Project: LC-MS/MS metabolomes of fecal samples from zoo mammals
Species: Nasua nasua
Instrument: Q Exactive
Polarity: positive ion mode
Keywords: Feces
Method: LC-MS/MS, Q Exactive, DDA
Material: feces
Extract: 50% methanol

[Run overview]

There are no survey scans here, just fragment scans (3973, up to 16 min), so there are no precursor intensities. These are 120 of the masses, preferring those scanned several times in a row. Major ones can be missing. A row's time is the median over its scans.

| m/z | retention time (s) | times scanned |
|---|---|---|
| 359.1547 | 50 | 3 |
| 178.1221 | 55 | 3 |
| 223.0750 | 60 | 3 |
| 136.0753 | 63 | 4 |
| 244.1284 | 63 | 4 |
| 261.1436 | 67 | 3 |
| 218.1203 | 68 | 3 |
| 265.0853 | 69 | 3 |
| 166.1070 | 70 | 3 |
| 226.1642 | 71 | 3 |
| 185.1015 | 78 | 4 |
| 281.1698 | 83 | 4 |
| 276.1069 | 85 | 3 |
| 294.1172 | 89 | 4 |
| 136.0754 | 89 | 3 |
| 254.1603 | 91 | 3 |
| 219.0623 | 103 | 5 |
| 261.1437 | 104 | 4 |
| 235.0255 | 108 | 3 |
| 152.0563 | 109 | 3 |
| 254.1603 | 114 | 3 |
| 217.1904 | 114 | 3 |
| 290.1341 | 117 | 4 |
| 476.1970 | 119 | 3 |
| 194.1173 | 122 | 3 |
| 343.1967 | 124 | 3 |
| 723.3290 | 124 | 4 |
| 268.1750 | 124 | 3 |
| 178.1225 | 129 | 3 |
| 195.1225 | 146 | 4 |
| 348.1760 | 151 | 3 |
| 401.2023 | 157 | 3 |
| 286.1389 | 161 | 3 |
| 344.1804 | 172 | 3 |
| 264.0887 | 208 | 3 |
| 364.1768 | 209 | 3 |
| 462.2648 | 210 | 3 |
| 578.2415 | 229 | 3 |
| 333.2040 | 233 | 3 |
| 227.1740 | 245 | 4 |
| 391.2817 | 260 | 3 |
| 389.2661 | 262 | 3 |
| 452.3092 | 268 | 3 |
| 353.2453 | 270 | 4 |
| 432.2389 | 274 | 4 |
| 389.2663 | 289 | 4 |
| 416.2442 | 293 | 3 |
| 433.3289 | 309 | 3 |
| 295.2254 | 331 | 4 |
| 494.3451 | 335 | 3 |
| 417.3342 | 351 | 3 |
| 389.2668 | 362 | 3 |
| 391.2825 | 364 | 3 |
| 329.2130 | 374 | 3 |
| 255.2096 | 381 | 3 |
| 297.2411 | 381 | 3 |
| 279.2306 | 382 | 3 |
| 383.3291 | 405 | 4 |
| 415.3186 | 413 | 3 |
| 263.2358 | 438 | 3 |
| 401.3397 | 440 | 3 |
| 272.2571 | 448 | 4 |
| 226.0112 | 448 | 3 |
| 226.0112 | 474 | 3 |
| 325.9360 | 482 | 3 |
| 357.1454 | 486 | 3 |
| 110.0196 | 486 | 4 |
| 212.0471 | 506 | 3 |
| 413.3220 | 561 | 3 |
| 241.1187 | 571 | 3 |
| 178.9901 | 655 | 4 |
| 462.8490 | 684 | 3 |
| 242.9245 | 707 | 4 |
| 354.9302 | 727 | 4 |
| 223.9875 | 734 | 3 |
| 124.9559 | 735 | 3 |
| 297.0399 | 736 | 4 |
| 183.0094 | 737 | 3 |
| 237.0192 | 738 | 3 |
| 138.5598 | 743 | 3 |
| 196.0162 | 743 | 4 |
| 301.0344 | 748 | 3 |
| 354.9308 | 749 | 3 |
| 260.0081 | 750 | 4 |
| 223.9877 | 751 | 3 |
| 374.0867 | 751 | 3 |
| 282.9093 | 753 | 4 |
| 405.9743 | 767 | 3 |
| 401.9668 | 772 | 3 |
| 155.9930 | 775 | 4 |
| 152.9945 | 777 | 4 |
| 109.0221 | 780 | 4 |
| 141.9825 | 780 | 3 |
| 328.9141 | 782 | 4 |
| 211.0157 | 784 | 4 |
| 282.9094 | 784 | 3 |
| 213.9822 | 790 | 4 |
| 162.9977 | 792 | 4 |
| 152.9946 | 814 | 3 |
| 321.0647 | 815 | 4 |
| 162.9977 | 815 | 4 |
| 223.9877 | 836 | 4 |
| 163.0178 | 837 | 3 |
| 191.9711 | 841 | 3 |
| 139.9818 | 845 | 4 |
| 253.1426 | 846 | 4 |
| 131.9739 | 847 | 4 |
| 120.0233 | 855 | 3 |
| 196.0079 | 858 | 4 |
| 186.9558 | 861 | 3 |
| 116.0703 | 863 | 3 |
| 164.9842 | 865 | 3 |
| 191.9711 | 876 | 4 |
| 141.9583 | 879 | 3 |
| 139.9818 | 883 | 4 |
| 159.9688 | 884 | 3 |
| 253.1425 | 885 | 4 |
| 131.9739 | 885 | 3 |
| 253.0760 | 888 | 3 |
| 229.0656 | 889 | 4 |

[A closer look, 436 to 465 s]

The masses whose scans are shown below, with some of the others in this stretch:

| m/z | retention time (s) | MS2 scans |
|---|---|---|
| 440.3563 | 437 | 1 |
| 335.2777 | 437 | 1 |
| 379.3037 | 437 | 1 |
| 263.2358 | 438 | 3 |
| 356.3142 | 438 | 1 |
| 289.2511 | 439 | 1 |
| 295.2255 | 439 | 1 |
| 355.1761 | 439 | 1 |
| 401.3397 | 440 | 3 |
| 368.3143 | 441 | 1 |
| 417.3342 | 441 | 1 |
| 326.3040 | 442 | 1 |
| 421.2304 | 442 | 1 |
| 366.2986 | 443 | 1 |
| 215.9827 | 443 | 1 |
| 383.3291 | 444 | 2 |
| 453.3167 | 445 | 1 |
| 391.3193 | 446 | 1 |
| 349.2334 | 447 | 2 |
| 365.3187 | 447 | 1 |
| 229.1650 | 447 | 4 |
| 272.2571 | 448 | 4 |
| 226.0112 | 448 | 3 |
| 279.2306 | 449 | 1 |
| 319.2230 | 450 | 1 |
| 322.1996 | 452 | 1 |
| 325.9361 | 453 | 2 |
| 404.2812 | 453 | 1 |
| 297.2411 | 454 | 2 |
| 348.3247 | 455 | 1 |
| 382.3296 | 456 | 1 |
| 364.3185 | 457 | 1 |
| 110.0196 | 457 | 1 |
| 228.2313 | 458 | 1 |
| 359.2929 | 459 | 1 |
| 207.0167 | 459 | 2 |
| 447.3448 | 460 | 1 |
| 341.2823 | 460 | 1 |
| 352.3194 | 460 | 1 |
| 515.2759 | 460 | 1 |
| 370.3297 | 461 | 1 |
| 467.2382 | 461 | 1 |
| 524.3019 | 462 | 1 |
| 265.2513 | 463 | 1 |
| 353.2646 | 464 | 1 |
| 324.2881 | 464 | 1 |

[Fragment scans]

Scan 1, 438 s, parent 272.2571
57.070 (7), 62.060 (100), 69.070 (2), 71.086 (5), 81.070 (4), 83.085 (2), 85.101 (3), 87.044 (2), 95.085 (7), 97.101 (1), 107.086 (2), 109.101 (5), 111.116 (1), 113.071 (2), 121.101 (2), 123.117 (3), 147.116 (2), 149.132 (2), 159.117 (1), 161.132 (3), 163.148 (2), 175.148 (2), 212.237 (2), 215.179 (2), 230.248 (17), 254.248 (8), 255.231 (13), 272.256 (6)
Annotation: NAE 14:0, C16H33NO2, [M+H]+; N-acylethanolamine by its class-specific fragments. Branching and the place of the chain on the backbone are not determined.
Peaks: 57.070 C4H9+ | 62.060 C2H8NO+ | 71.086 C5H11+ | 95.085 C7H11+ | 109.101 C8H13+ | 230.248 C14H32NO+ (C2H2O lost) | 254.248 C16H32NO+ (H2O lost) | 255.231 C16H31O2+ (NH3 lost) | 272.256 C16H34NO2+ precursor

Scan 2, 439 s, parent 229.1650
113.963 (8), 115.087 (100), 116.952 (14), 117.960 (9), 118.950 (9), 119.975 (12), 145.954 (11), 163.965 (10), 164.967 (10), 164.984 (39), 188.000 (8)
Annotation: Composition C10H21N4O2+; not identified further. Confidence 0.99.
Peaks: 115.087 C5H11N2O+

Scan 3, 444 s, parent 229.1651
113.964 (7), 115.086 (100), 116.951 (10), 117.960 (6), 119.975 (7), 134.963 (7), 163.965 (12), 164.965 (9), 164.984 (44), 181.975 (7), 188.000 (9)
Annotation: Composition C10H21N4O2+; not identified further. Confidence 0.99.
Peaks: 115.086 C5H11N2O+

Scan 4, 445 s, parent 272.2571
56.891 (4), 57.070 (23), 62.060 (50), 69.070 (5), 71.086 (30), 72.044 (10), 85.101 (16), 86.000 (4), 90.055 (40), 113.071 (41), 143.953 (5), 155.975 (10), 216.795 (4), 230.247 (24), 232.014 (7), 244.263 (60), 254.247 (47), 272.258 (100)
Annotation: Level 3: NAE 14:0 | C16H33NO2 | [M+H]+. The spectrum gives chain length, not branching or attachment site.
Peaks: 57.070 C4H9+ | 62.060 C2H8NO+ | 69.070 C5H9+ | 71.086 C5H11+ | 72.044 C3H6NO+ | 85.101 C6H13+ | 90.055 C3H8NO2+ | 230.247 C14H32NO+ (C2H2O lost) | 244.263 C15H34NO+ (CO lost) | 254.247 C16H32NO+ (H2O lost) | 272.258 C16H34NO2+ precursor

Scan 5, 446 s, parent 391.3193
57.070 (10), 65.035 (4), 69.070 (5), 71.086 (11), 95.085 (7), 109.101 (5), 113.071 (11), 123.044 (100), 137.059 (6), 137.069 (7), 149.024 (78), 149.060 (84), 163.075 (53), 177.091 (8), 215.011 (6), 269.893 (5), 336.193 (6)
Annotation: Composition C25H43O3+; not identified further. Confidence 1.00.
Peaks: 57.070 C4H9+ | 69.070 C5H9+ | 71.086 C5H11+ | 95.085 C7H11+ | 109.101 C8H13+ | 123.044 C7H7O2+ | 137.059 C8H9O2+ | 149.060 C9H9O2+ | 163.075 C10H11O2+ | 177.091 C11H13O2+
Chance of each structure for C25H42O3 [M+H]+: 1-(3,5-dihydroxyphenyl)nonadecan-2-one, CCCCCCCCCCCCCCCCCC(=O)Cc1cc(O)cc(O)c1 0.10 | OCCCCCCCCCCC=CCCCCCCCc1cc(O)cc(O)c1 (in silico) 0.03 | none of these 0.87

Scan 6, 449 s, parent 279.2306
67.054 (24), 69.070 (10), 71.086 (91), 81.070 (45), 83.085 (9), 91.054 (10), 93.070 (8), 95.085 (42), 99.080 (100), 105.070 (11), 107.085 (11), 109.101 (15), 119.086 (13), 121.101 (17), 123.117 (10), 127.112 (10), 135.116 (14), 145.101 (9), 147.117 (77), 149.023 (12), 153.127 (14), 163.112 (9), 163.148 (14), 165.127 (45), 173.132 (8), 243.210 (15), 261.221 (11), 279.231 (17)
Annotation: Composition C18H31O2+; not identified further. Confidence 1.00. Likely class: Fatty Acyls.
Peaks: 67.054 C5H7+ | 69.070 C5H9+ | 71.086 C5H11+ | 81.070 C6H9+ | 83.085 C6H11+ | 91.054 C7H7+ | 93.070 C7H9+ | 95.085 C7H11+ | 99.080 C6H11O+ | 105.070 C8H9+ | 107.085 C8H11+ | 109.101 C8H13+ | 119.086 C9H11+ | 121.101 C9H13+ | 123.117 C9H15+ | 127.112 C8H15O+ | 135.116 C10H15+ | 145.101 C11H13+ | 147.117 C11H15+ | 153.127 C10H17O+ | 163.112 C11H15O+ | 163.148 C12H19+ | 165.127 C11H17O+ | 243.210 C18H27+ (2 H2O lost) | 261.221 C18H29O+ (H2O lost) | 279.231 C18H31O2+ precursor

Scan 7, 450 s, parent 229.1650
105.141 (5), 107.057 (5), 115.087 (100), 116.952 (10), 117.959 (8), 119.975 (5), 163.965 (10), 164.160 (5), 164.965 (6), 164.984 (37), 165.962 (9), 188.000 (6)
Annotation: Composition C10H21N4O2+; not identified further. Confidence 0.99.
Peaks: 115.087 C5H11N2O+

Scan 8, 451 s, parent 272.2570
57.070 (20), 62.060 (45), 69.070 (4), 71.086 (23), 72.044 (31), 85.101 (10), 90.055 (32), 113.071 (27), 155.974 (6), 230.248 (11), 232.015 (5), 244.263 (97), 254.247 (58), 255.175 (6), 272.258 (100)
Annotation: NAE 14:0, C16H33NO2, [M+H]+; N-acylethanolamine by its class-specific fragments.
Peaks: 57.070 C4H9+ | 62.060 C2H8NO+ | 69.070 C5H9+ | 71.086 C5H11+ | 72.044 C3H6NO+ | 85.101 C6H13+ | 90.055 C3H8NO2+ | 230.248 C14H32NO+ (C2H2O lost) | 244.263 C15H34NO+ (CO lost) | 254.247 C16H32NO+ (H2O lost) | 272.258 C16H34NO2+ precursor

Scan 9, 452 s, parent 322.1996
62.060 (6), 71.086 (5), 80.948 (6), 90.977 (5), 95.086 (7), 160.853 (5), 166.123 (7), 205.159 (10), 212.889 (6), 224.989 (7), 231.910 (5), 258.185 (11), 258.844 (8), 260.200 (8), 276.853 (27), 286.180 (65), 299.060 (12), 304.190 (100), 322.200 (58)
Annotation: Composition C18H28NO4+; not identified further. Confidence 0.98.
Peaks: 62.060 C2H8NO+ | 71.086 C5H11+ | 95.086 C7H11+ | 166.123 C10H16NO+ | 205.159 C14H21O+ | 258.185 C17H24NO+ (CH2O2 + H2O lost) | 260.200 C17H26NO+ (CH2O3 lost) | 286.180 C18H24NO2+ (2 H2O lost) | 304.190 C18H26NO3+ (H2O lost) | 322.200 C18H28NO4+ precursor

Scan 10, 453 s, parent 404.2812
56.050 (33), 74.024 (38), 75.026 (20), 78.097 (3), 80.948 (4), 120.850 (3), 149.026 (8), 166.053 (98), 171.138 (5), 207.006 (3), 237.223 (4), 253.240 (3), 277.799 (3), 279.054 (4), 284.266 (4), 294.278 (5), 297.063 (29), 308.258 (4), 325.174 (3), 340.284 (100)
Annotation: C21H42NO4S+; most likely C21H41NO4S as [M+H]+. No structure assigned. Confidence 0.97. Likely class: Carboxylic acids and derivatives.
Peaks: 56.050 C3H6N+ | 74.024 C2H4NO2+ | 75.026 C3H7S+ | 149.026 C5H9O3S+ | 166.053 C5H12NO3S+ | 171.138 C10H19O2+ | 294.278 C19H36NO+ | 340.284 C20H38NO3+ (CH4OS lost)
Chance of each structure for C21H41NO4S [M+H]+: 2-(hexadecanoylamino)-4-methylsulfinylbutanoic acid, CCCCCCCCCCCCCCCC(=O)NC(CCS(C)=O)C(=O)O (in silico) 0.16 | none of these 0.84

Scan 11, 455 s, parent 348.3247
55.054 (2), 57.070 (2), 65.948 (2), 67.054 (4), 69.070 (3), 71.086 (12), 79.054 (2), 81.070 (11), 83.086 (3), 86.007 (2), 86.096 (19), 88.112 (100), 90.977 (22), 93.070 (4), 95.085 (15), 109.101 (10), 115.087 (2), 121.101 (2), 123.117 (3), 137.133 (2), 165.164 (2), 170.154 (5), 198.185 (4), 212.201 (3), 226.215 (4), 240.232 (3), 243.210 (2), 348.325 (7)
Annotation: Composition C23H42NO+; not identified further. Confidence 1.00. Likely class: Fatty Acyls.
Peaks: 67.054 C5H7+ | 71.086 C5H11+ | 81.070 C6H9+ | 86.096 C5H12N+ | 88.112 C5H14N+ | 95.085 C7H11+ | 109.101 C8H13+ | 170.154 C10H20NO+ | 348.325 C23H42NO+ precursor

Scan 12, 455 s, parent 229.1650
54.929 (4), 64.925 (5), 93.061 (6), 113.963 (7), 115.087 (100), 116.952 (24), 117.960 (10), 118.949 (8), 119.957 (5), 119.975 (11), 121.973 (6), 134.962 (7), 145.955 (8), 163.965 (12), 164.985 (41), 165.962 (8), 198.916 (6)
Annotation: Composition C10H21N4O2+; not identified further. Confidence 0.99.
Peaks: 115.087 C5H11N2O+

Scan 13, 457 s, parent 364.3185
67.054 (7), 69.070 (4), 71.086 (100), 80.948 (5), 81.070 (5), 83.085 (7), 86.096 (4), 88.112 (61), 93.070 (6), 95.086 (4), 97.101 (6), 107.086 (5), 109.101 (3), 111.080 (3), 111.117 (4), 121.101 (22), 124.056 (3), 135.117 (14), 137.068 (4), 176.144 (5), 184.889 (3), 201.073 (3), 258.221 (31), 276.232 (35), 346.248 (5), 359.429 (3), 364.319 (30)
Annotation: Tentative composition C23H42NO2+. Confidence 0.81.
Peaks: 67.054 C5H7+ | 69.070 C5H9+ | 71.086 C5H11+ | 81.070 C6H9+ | 83.085 C6H11+ | 88.112 C5H14N+ | 93.070 C7H9+ | 95.086 C7H11+ | 97.101 C7H13+ | 107.086 C8H11+ | 121.101 C9H13+ | 135.117 C10H15+ | 176.144 C12H18N+ | 276.232 C18H30NO+ (C5H12O lost) | 364.319 C23H42NO2+ precursor

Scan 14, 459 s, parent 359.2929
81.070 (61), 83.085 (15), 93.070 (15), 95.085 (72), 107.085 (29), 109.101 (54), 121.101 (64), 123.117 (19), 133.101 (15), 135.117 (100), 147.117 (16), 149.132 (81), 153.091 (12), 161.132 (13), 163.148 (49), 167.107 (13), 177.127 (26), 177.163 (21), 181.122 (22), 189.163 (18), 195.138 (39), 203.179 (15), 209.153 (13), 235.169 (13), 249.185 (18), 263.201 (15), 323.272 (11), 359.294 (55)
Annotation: [M+H-H2O]+, C24H40O3, CC(CCC(=O)O)C1CCC2C3CCC4CC(O)CCC4(C)C3CCC12C, Lithocholic acid [level 2]. Class: Steroids and steroid derivatives.
Peaks: 81.070 C6H9+ | 83.085 C6H11+ | 93.070 C7H9+ | 95.085 C7H11+ | 107.085 C8H11+ | 109.101 C8H13+ | 121.101 C9H13+ | 123.117 C9H15+ | 133.101 C10H13+ | 135.117 C10H15+ | 147.117 C11H15+ | 149.132 C11H17+ | 153.091 C9H13O2+ | 161.132 C12H17+ | 163.148 C12H19+ | 167.107 C10H15O2+ | 177.127 C12H17O+ | 177.163 C13H21+ | 181.122 C11H17O2+ | 189.163 C14H21+ | 195.138 C12H19O2+ | 203.179 C15H23+ | 209.153 C13H21O2+ | 235.169 C15H23O2+ | 249.185 C16H25O2+ | 263.201 C17H27O2+ (C7H12 lost) | 359.294 C24H39O2+ precursor

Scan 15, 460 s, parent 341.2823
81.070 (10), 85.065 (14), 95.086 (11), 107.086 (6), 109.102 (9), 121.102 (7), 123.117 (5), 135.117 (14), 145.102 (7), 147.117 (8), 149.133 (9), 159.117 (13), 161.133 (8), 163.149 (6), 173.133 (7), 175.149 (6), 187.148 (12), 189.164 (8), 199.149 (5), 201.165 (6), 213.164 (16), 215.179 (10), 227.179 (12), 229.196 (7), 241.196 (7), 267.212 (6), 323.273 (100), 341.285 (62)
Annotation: Appears at about the same time as scan 14, and the two masses fit one molecule, C24H40O3, as [M+H-H2O]+ there and [M+H-2H2O]+ here. So this ion is probably C24H37O+.
Peaks: 81.070 C6H9+ | 85.065 C5H9O+ | 95.086 C7H11+ | 107.086 C8H11+ | 109.102 C8H13+ | 121.102 C9H13+ | 123.117 C9H15+ | 135.117 C10H15+ | 147.117 C11H15+ | 149.133 C11H17+ | 159.117 C12H15+ | 161.133 C12H17+ | 163.149 C12H19+ | 175.149 C13H19+ | 187.148 C14H19+ | 189.164 C14H21+ | 213.164 C16H21+ | 215.179 C16H23+ | 227.179 C17H23+ | 323.273 C24H35+ (H2O lost) | 341.285 C24H37O+ precursor
Chance of each structure: CC(CCC=O)C1CCC2C3CCC4CC(O)CCC4(C)C3=CCC12C as [M+H-H2O]+ 0.04 | CC(=O)CCCC1CCC2C3CC=C4CC(O)CCC4(C)C3CCC12C as [M+H-H2O]+ 0.03 | Lithocholic acid, CC(CCC(=O)O)C1CCC2C3CCC4CC(O)CCC4(C)C3CCC12C as [M+H-2H2O]+ 0.03 | none of these 0.90

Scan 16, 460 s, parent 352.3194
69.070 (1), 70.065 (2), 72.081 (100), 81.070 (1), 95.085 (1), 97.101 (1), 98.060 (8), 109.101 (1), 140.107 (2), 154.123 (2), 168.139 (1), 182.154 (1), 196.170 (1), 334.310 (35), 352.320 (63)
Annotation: Tentatively the lipid FA 18:1;O amide of pyrrolidine (C22H41NO2, [M+H]+). Confidence 0.61.
Peaks: 72.081 C4H10N+ | 98.060 C5H8NO+ | 334.310 C22H40NO+ (H2O lost) | 352.320 C22H42NO2+ precursor

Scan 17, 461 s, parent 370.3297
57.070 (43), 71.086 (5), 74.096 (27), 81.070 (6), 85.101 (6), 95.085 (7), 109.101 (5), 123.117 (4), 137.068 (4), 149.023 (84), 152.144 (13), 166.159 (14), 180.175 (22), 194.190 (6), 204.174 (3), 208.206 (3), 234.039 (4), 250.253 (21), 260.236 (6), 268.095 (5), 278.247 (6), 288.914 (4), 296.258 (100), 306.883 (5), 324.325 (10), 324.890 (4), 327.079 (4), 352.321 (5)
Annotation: C22H44NO3+; most likely C22H43NO3 as [M+H]+. No structure assigned. Confidence 0.99. Likely class: Fatty Acyls.
Peaks: 57.070 C4H9+ | 71.086 C5H11+ | 74.096 C4H12N+ | 81.070 C6H9+ | 85.101 C6H13+ | 95.085 C7H11+ | 109.101 C8H13+ | 123.117 C9H15+ | 152.144 C10H18N+ | 166.159 C11H20N+ | 180.175 C12H22N+ | 194.190 C13H24N+ | 250.253 C17H32N+ | 296.258 C18H34NO2+ (C4H10O lost) | 324.325 C21H42NO+ (CH2O2 lost) | 352.321 C22H42NO2+ (H2O lost)

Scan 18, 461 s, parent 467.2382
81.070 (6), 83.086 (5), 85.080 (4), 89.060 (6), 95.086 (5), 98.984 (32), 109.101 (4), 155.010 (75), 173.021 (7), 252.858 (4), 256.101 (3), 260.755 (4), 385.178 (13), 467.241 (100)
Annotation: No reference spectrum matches. Tentative formulas, best first: C21H40O9P+, score 0.76; C23H40KO7+, score 0.10. If right, neutral C21H39O9P, [M+H]+. If C21H40O9P+: assigned ions: 385.178 C19H30O6P+, 173.021 C3H10O6P+, 155.010 C3H8O5P+, 109.101 C8H13+, 98.984 H4O4P+, 95.086 C7H11+, 89.060 C4H9O2+, 83.086 C6H11+, 81.070 C6H9+.

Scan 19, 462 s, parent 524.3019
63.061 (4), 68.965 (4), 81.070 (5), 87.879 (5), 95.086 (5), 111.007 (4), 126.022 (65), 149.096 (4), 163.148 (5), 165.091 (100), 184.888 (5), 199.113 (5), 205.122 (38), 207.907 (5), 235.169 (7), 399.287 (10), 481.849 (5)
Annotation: Composition C28H46NO6S+; not identified further. Confidence 0.99.
Peaks: 81.070 C6H9+ | 95.086 C7H11+ | 111.007 C5H3O3+ | 126.022 C2H8NO3S+ | 149.096 C10H13O+ | 163.148 C12H19+ | 165.091 C10H13O2+ | 205.122 C13H17O2+ | 235.169 C15H23O2+ | 399.287 C26H39O3+

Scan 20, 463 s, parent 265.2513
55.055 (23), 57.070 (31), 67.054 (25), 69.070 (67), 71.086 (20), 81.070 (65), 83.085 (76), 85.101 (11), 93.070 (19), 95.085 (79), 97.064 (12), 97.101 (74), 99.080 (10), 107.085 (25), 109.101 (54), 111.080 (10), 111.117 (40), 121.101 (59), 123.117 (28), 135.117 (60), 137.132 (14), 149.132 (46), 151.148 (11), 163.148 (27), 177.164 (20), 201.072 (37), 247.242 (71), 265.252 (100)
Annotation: Composition C18H33O+; not identified further. Confidence 1.00. Likely class: Fatty Acyls.
Peaks: 55.055 C4H7+ | 57.070 C4H9+ | 67.054 C5H7+ | 69.070 C5H9+ | 71.086 C5H11+ | 81.070 C6H9+ | 83.085 C6H11+ | 85.101 C6H13+ | 93.070 C7H9+ | 95.085 C7H11+ | 97.064 C6H9O+ | 97.101 C7H13+ | 99.080 C6H11O+ | 107.085 C8H11+ | 109.101 C8H13+ | 111.080 C7H11O+ | 111.117 C8H15+ | 121.101 C9H13+ | 123.117 C9H15+ | 135.117 C10H15+ | 137.132 C10H17+ | 149.132 C11H17+ | 151.148 C11H19+ | 163.148 C12H19+ | 177.164 C13H21+ (C5H12O lost) | 247.242 C18H31+ (H2O lost) | 265.252 C18H33O+ precursor

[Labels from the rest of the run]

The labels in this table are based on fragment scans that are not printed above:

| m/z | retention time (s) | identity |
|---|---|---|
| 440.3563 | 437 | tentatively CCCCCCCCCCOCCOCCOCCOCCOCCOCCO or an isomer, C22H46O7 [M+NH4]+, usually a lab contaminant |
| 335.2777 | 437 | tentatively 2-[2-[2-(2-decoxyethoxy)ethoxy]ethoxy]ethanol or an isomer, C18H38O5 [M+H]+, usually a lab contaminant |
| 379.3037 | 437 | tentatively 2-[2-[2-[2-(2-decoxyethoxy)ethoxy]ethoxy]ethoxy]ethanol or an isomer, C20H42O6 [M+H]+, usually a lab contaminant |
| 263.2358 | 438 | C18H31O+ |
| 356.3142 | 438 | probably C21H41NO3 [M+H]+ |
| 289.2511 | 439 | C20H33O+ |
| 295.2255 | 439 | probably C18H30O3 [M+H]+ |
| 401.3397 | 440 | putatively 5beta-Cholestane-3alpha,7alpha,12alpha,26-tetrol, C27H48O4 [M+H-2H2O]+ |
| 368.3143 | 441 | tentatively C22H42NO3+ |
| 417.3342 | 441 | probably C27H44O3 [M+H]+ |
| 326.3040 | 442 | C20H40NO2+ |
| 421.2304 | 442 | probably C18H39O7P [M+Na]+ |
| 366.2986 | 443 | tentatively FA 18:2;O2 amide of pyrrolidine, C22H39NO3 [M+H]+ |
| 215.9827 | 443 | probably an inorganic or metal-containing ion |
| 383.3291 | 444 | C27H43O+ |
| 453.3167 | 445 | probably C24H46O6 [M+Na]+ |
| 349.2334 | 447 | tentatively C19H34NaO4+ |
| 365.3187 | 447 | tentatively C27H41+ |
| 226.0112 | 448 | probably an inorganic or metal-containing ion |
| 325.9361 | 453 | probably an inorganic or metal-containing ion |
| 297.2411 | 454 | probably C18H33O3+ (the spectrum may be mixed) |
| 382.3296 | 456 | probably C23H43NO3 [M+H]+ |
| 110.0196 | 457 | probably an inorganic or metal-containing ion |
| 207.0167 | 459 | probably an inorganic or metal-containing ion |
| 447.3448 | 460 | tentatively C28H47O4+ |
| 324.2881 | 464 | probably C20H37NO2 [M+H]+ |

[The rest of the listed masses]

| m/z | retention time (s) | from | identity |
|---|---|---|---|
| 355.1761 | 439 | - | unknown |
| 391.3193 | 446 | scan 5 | C25H43O3+ |
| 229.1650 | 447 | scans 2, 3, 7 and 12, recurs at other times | C10H21N4O2+ (perhaps background, or a peak's tail) |
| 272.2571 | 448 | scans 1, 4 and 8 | NAE 14:0, C16H33NO2 [M+H]+ |
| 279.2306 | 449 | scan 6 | C18H31O2+ |
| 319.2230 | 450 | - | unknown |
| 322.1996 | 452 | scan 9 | C18H28NO4+ |
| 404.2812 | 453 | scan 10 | probably C21H41NO4S [M+H]+ |
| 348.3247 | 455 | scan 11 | C23H42NO+ |
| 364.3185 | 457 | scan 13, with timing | probably [M+H-H2O]+ of the molecule that gives 382.3296 (C23H43NO3) |
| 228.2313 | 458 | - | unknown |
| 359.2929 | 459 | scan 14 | putatively Lithocholic acid, C24H40O3 [M+H-H2O]+ |
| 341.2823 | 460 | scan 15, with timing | probably [M+H-2H2O]+ of the molecule that gives 359.2929 (putatively Lithocholic acid) |
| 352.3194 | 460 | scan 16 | tentatively FA 18:1;O amide of pyrrolidine, C22H41NO2 [M+H]+ |
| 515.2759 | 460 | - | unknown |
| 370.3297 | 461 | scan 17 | probably C22H43NO3 [M+H]+ |
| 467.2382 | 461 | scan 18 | unknown |
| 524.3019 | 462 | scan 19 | C28H46NO6S+ |
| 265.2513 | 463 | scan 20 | C18H33O+ |
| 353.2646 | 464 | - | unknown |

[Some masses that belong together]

- At 456 s, 2 masses probably come from one molecule, C23H43NO3: 382.3296 [M+H]+ and 364.3185 [M+H-H2O]+.
- At 459 s, 2 masses probably come from one molecule, putatively Lithocholic acid (C24H40O3): 359.2929 [M+H-H2O]+ and 341.2823 [M+H-2H2O]+.